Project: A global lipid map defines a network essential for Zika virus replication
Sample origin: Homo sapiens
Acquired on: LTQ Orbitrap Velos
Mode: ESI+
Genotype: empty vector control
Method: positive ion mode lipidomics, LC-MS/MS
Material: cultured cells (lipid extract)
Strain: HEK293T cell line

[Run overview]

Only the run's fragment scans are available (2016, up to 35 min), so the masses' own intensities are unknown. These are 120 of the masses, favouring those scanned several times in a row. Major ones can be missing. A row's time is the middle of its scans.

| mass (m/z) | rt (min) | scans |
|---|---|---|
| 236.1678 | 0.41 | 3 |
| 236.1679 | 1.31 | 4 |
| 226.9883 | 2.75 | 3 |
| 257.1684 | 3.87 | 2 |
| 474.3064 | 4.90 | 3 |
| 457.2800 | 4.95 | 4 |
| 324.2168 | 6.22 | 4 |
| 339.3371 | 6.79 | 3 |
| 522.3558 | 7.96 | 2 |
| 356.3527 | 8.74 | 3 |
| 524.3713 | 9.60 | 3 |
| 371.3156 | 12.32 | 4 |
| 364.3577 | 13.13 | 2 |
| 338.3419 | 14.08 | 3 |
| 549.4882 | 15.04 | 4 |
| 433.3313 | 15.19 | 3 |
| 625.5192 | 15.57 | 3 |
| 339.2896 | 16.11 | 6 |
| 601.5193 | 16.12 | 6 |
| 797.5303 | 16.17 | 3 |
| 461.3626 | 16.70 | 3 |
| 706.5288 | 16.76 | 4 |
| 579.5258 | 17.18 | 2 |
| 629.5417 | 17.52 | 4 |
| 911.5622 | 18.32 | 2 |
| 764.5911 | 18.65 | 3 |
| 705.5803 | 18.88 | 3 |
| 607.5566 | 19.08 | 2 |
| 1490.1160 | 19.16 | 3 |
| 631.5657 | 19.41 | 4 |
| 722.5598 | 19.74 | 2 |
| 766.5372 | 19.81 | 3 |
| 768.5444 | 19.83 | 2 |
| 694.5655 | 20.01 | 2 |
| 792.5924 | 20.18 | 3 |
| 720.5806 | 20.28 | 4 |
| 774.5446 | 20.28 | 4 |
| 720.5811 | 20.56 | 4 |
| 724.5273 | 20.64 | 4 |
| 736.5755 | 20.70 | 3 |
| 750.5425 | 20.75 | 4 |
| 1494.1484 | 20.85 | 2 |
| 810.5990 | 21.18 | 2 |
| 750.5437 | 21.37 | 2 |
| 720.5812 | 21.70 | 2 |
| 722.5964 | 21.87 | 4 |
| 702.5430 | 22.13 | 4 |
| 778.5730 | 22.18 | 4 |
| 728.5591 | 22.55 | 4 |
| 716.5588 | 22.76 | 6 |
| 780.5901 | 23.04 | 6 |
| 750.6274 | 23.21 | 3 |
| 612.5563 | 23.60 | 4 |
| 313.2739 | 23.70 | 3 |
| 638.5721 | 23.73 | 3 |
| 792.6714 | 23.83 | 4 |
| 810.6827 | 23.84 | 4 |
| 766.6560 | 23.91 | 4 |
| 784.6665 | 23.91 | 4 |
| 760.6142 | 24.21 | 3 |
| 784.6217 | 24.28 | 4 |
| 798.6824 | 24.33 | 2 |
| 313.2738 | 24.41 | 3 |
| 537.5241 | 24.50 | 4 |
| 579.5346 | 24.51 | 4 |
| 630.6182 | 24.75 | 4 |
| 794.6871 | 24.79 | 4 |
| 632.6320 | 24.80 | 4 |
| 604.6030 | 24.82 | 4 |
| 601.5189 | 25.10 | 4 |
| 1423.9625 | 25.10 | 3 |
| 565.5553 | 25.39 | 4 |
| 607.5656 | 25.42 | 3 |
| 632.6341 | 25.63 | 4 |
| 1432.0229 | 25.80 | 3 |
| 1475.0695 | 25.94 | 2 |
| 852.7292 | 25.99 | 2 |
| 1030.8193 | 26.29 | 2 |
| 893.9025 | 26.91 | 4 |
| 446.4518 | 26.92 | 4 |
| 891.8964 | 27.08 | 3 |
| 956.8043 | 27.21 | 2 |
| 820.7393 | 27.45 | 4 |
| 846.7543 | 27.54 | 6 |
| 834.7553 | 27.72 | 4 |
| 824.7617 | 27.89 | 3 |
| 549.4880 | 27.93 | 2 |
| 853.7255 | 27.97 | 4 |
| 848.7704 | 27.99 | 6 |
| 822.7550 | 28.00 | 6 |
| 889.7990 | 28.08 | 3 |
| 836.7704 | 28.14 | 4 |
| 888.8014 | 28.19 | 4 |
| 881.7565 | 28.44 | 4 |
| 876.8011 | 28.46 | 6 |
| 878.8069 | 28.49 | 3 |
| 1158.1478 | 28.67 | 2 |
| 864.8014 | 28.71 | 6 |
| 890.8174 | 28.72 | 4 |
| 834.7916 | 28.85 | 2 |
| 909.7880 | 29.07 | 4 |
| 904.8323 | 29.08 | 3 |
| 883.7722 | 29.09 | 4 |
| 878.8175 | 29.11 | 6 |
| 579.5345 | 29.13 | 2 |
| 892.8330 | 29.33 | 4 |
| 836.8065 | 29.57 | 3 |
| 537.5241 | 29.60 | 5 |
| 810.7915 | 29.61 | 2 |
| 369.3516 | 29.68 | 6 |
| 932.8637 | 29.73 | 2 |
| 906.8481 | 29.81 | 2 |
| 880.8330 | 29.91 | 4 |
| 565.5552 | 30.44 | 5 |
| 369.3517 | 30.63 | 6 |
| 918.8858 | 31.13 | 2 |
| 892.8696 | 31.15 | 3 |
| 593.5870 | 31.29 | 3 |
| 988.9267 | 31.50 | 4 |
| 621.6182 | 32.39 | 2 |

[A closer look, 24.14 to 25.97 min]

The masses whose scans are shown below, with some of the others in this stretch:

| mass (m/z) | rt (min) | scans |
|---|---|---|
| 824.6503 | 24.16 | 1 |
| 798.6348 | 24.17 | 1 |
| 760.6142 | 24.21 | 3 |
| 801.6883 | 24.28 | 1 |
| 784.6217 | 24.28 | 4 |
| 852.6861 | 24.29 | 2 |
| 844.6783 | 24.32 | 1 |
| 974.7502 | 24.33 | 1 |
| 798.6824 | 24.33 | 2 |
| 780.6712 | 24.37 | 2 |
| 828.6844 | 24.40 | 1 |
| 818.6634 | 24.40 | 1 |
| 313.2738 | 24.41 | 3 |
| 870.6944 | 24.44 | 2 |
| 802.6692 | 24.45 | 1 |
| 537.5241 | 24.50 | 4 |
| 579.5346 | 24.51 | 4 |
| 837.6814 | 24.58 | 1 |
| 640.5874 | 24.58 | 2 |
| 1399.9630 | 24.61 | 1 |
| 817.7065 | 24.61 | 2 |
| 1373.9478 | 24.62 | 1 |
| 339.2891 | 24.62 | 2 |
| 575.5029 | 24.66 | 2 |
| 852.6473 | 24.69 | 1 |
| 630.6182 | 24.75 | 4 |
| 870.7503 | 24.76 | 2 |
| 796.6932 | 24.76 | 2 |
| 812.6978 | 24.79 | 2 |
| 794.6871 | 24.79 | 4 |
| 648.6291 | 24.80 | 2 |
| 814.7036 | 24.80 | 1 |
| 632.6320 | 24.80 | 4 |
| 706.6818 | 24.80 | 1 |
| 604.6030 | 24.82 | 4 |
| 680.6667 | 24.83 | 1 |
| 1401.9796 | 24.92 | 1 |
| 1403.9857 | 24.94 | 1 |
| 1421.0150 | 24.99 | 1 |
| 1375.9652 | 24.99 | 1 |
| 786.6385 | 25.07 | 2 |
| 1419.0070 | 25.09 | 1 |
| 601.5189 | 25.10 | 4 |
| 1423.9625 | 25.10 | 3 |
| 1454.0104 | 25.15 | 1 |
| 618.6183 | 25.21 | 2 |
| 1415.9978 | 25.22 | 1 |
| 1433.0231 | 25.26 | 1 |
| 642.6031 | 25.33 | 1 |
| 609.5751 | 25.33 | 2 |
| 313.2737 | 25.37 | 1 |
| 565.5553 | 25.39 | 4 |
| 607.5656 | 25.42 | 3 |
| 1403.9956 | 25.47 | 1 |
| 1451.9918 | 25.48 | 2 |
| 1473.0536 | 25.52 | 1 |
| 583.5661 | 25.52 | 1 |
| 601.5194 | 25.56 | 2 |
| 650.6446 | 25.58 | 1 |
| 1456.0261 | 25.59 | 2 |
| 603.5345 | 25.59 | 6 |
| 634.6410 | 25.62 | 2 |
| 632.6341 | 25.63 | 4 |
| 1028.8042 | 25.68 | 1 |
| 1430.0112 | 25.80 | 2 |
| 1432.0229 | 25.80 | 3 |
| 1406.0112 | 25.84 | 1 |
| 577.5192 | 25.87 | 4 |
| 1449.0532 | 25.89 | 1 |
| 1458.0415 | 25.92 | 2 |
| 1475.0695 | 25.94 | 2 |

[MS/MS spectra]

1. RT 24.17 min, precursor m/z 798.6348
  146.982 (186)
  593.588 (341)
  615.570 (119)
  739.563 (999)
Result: Likely the lipid PC O-36:0 (C44H90NO7P, [M+Na]+).
Assigned peaks: 146.982 C2H5NaO4P+; 593.588 C39H77O3+; 739.563 C41H81NaO7P+ (C3H9N lost)

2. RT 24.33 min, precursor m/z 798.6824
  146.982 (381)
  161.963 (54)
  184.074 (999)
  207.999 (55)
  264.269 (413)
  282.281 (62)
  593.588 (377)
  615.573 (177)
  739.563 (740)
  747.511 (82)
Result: Fragments are those of a hexosylceramide. Mass fits HexCer 18:1;O2/23:0, C47H91NO8, as [M+H]+.
Assigned peaks: 264.269 C18H34N+; 593.588 C39H77O3+

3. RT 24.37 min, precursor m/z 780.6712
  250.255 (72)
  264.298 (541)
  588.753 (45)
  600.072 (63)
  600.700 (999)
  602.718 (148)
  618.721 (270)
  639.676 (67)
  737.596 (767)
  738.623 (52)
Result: Tentative composition C47H90NO7+. Some main peaks are unassigned, so the spectrum may be mixed.

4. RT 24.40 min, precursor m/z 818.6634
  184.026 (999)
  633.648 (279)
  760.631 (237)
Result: Tentative composition C46H93NO8P+. A better scan would help confirm this.

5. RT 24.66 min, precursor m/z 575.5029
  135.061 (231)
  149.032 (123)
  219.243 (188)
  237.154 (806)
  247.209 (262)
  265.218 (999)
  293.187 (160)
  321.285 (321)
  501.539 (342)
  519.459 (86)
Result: Tentative composition C37H67O4+.

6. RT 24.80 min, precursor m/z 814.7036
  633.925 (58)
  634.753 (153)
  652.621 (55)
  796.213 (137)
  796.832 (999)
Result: Tentative composition C48H94NO8+. The selected precursor is its M+2 isotope peak.

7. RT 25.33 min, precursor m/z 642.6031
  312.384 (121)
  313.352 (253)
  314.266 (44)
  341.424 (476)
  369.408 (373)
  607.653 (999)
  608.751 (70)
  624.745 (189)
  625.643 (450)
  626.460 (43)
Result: Tentative composition C39H80NO5+. Some main peaks are unassigned, so the spectrum may be mixed.

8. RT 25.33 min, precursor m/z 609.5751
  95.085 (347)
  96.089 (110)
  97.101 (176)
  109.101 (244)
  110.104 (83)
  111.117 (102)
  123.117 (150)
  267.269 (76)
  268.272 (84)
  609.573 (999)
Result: Small ions: 123.117 C9H15+, 111.117 C8H15+, 109.101 C8H13+, 97.101 C7H13+, 95.085 C7H11+.

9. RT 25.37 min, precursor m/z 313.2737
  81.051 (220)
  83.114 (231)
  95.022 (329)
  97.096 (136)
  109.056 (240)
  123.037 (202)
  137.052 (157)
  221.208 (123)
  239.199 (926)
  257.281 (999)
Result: The ion is C19H37O3+. A better scan would help confirm this.

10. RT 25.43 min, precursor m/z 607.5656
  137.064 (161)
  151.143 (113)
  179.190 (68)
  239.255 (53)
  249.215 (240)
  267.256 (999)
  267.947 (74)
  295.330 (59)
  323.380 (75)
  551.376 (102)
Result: The ion is C39H75O4+. A better scan would help confirm this.

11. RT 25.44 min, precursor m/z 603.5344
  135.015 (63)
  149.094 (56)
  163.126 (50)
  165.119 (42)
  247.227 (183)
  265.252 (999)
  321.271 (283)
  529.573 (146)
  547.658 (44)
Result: Tentative composition C39H71O4+.

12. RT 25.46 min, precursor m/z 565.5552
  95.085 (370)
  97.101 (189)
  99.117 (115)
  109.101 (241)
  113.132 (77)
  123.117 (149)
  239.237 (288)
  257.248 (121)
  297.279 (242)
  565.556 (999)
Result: Tentative formulas, best first: C37H73O3+, score 0.88. Top candidate: [M+H]+ of C37H72O3. Assuming C37H73O3+: fragment formulas: 297.279 C19H37O2+, 257.248 C16H33O2+, 239.237 C16H31O+, 123.117 C9H15+, 113.132 C8H17+, 109.101 C8H13+, 99.117 C7H15+, 97.101 C7H13+, 95.085 C7H11+.

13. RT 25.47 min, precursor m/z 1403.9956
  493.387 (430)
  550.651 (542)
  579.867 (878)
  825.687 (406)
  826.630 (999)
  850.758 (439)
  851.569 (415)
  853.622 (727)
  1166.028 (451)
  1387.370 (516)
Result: Tentative composition C77H145O17P2+. This ion alone may not settle the call. Some main peaks are unassigned, so the spectrum may be mixed.

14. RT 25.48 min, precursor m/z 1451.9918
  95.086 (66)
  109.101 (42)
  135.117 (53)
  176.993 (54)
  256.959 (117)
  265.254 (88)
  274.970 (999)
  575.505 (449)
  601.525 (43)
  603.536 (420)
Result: C79H146NaO17P2+; most likely C79H146O17P2 as [M+Na]+. No structure assigned. Likely class: Glycerophospholipids.
Assigned peaks: 95.086 C7H11+; 109.101 C8H13+; 135.117 C10H15+; 176.993 C3H7NaO5P+; 256.959 C3H8NaO8P2+; 265.254 C18H33O+; 274.970 C3H10NaO9P2+

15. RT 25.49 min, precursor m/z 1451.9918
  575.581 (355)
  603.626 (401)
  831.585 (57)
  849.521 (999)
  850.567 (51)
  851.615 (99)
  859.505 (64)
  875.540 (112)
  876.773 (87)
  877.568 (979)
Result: Tentative composition C79H146NaO17P2+. A better scan would help confirm this. Some main peaks are unassigned, so the spectrum may be mixed.

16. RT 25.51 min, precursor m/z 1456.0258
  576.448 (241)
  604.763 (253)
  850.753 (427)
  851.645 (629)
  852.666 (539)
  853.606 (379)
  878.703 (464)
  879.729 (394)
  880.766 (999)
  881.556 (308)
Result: Tentative composition C81H149O17P2+. This ion alone may not settle the call. Some main peaks are unassigned, so the spectrum may be mixed.

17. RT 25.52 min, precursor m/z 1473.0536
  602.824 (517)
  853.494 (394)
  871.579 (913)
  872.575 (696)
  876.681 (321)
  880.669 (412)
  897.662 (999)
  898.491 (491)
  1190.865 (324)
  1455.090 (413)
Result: Tentative composition C81H152NO17P2+. Some main peaks are unassigned, so the spectrum may be mixed.

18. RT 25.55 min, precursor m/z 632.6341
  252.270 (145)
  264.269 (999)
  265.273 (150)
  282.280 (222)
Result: Cer 18:1;O2/24:0, C42H83NO3, [M+H-H2O]+; ceramide by its class-specific fragments.
Assigned peaks: 252.270 C17H34N+; 264.269 C18H34N+; 282.280 C18H36NO+

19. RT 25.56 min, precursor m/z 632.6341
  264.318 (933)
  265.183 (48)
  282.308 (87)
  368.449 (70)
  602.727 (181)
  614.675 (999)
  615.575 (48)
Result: The ion is C42H82NO2+. A better scan would help confirm this. Some main peaks are unassigned, so the spectrum may be mixed.

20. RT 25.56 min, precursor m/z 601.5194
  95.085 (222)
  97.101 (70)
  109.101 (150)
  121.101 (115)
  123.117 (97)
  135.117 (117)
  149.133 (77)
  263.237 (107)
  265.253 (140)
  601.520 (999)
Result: C39H69O4+; most likely C39H70O5 as [M+H-H2O]+. No structure assigned.
Assigned peaks: 95.085 C7H11+; 97.101 C7H13+; 109.101 C8H13+; 121.101 C9H13+; 123.117 C9H15+; 135.117 C10H15+; 149.133 C11H17+; 263.237 C18H31O+; 265.253 C18H33O+; 601.520 precursor

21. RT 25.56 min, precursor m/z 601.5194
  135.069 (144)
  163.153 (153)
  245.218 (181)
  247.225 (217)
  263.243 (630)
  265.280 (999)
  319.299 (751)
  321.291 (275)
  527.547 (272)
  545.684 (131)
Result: Tentative composition C39H69O4+. Some main peaks are unassigned, so the spectrum may be mixed.

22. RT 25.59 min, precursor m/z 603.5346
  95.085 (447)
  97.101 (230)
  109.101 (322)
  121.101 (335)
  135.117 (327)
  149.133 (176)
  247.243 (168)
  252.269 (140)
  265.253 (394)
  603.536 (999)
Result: C39H71O4+; most likely C39H72O5 as [M+H-H2O]+. No structure assigned.
Assigned peaks: 95.085 C7H11+; 97.101 C7H13+; 109.101 C8H13+; 121.101 C9H13+; 135.117 C10H15+; 149.133 C11H17+; 247.243 C18H31+; 265.253 C18H33O+; 603.536 precursor

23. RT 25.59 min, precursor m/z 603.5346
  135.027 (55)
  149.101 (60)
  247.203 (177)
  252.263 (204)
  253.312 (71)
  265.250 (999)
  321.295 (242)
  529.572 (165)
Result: Tentative composition C39H71O4+.

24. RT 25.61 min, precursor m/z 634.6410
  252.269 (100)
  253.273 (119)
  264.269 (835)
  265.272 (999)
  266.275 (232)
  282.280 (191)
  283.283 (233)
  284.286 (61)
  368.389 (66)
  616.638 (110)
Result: Tentative composition C42H82NO2+. The selected precursor is its M+2 isotope peak.

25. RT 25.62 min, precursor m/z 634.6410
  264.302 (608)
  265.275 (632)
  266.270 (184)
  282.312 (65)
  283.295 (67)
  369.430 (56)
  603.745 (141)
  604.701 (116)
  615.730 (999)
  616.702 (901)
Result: Tentative composition C42H82NO2+. The selected precursor is its M+2 isotope peak.

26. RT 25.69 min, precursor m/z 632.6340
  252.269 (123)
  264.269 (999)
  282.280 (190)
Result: The fragments point to ceramide: Cer 18:1;O2/24:0, C42H83NO3, [M+H-H2O]+.
Assigned peaks: 252.269 C17H34N+; 264.269 C18H34N+; 282.280 C18H36NO+

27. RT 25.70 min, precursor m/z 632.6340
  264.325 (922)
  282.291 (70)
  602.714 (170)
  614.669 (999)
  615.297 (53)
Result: The ion is C42H82NO2+. A better scan would help confirm this. Some main peaks are unassigned, so the spectrum may be mixed.

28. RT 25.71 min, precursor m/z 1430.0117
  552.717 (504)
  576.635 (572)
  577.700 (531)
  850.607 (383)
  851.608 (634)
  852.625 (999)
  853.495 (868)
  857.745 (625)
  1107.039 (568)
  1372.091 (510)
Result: Tentative composition C79H147O17P2+. This ion alone may not settle the call. Some main peaks are unassigned, so the spectrum may be mixed.

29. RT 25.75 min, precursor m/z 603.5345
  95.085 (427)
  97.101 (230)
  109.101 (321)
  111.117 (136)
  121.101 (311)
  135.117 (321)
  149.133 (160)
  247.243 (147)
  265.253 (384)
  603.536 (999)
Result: C39H71O4+; most likely C39H72O5 as [M+H-H2O]+. No structure assigned.
Assigned peaks: 95.085 C7H11+; 97.101 C7H13+; 109.101 C8H13+; 111.117 C8H15+; 121.101 C9H13+; 135.117 C10H15+; 149.133 C11H17+; 247.243 C18H31+; 265.253 C18H33O+; 603.536 precursor

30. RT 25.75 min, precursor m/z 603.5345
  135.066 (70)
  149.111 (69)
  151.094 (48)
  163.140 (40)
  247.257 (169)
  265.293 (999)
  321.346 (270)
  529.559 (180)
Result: The ion is C39H71O4+. A better scan would help confirm this. Some main peaks are unassigned, so the spectrum may be mixed.

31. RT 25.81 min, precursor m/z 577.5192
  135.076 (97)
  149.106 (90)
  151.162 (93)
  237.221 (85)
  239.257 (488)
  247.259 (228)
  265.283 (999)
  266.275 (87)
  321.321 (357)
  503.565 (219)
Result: Tentative composition C37H69O4+. Some main peaks are unassigned, so the spectrum may be mixed.

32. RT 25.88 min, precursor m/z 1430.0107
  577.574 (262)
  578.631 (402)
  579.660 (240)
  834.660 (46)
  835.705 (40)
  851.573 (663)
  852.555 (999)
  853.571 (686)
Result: Tentative composition C79H147O17P2+. This ion alone may not settle the call. Some main peaks are unassigned, so the spectrum may be mixed.

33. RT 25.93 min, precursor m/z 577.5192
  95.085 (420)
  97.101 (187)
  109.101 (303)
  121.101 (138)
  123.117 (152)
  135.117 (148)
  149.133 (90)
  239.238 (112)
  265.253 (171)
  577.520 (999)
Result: The ion is C37H69O4+. Likely class: Glycerolipids.
Assigned peaks: 95.085 C7H11+; 97.101 C7H13+; 109.101 C8H13+; 121.101 C9H13+; 123.117 C9H15+; 135.117 C10H15+; 149.133 C11H17+; 239.238 C16H31O+; 265.253 C18H33O+; 577.520 precursor

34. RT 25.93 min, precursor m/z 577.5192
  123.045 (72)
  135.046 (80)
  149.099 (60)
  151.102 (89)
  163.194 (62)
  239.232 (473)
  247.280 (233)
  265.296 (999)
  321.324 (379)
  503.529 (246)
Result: The ion is C37H69O4+. A better scan would help confirm this. Some main peaks are unassigned, so the spectrum may be mixed.

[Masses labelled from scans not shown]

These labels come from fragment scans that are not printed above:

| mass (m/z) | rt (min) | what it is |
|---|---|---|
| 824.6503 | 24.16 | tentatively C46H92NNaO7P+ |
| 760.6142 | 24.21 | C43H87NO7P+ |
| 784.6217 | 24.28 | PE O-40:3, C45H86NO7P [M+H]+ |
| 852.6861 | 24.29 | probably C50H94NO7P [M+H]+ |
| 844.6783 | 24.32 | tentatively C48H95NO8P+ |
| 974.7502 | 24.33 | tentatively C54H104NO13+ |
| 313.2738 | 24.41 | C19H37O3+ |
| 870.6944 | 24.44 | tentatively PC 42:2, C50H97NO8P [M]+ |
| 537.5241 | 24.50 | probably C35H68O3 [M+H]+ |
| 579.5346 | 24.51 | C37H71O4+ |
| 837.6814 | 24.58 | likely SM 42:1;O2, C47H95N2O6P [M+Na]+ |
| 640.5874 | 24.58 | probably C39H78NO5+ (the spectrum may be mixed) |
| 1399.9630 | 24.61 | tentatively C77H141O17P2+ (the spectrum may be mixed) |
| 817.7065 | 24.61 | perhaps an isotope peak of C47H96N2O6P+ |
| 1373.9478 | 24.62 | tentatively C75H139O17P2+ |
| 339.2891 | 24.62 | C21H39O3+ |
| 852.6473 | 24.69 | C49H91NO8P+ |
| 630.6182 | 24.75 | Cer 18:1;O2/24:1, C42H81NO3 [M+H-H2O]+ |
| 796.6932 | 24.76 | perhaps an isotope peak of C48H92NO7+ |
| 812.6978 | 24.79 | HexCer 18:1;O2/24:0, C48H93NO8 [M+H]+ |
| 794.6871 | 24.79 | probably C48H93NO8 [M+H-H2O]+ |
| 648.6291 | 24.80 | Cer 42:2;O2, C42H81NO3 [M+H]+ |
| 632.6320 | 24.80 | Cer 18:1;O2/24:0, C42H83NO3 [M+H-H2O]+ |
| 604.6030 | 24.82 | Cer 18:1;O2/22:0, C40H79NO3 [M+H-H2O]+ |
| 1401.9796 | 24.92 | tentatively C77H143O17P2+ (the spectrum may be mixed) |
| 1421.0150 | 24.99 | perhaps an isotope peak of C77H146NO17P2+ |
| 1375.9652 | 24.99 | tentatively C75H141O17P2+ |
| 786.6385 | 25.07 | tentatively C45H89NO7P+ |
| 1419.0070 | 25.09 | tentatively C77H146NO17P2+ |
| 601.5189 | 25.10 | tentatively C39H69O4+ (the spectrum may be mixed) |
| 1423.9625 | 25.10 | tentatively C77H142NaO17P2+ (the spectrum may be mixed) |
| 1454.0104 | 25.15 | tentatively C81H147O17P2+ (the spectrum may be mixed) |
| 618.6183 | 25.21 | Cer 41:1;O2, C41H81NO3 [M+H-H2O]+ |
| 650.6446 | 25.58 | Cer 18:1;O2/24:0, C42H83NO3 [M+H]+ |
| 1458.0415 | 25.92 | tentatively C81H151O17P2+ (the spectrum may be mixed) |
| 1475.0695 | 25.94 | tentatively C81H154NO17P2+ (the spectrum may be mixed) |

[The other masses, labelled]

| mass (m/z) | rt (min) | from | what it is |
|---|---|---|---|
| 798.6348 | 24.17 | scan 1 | likely PC O-36:0, C44H90NO7P [M+Na]+ |
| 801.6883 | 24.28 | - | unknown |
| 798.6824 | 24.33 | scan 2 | HexCer 18:1;O2/23:0, C47H91NO8 [M+H]+ |
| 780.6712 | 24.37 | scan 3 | tentatively C47H90NO7+ (the spectrum may be mixed) |
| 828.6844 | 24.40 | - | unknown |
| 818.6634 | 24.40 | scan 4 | tentatively C46H93NO8P+ |
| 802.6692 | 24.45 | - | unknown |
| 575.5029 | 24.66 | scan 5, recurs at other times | tentatively C37H67O4+ (perhaps background, or a peak's tail) |
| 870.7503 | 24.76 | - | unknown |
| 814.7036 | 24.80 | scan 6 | perhaps an isotope peak of C48H94NO8+ |
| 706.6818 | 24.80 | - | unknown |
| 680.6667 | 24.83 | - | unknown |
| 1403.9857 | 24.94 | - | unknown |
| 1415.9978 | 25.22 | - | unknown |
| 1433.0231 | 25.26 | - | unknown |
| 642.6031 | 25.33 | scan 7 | tentatively C39H80NO5+ (the spectrum may be mixed) |
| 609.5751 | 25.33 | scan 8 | unknown |
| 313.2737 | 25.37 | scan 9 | probably C19H37O3+ |
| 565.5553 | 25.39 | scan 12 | unknown |
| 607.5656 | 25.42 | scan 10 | probably C39H75O4+ |
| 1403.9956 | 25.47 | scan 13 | tentatively C77H145O17P2+ (the spectrum may be mixed) |
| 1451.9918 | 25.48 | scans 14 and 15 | probably C79H146O17P2 [M+Na]+ |
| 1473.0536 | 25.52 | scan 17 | tentatively C81H152NO17P2+ (the spectrum may be mixed) |
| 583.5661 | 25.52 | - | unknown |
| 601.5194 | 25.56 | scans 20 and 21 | probably C39H70O5 [M+H-H2O]+ |
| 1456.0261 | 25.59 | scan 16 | tentatively C81H149O17P2+ (the spectrum may be mixed) |
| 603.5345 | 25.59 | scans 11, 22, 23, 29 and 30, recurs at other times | probably C39H72O5 [M+H-H2O]+ (perhaps background, or a peak's tail) |
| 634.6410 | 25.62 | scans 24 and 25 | perhaps an isotope peak of C42H82NO2+ |
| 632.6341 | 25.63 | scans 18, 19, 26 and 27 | Cer 18:1;O2/24:0, C42H83NO3 [M+H-H2O]+ |
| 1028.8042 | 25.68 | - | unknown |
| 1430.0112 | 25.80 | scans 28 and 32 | tentatively C79H147O17P2+ (the spectrum may be mixed) |
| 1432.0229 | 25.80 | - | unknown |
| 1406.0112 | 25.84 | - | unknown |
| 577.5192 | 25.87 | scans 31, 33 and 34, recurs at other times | tentatively C37H69O4+ (the spectrum may be mixed) (perhaps background, or a peak's tail) |
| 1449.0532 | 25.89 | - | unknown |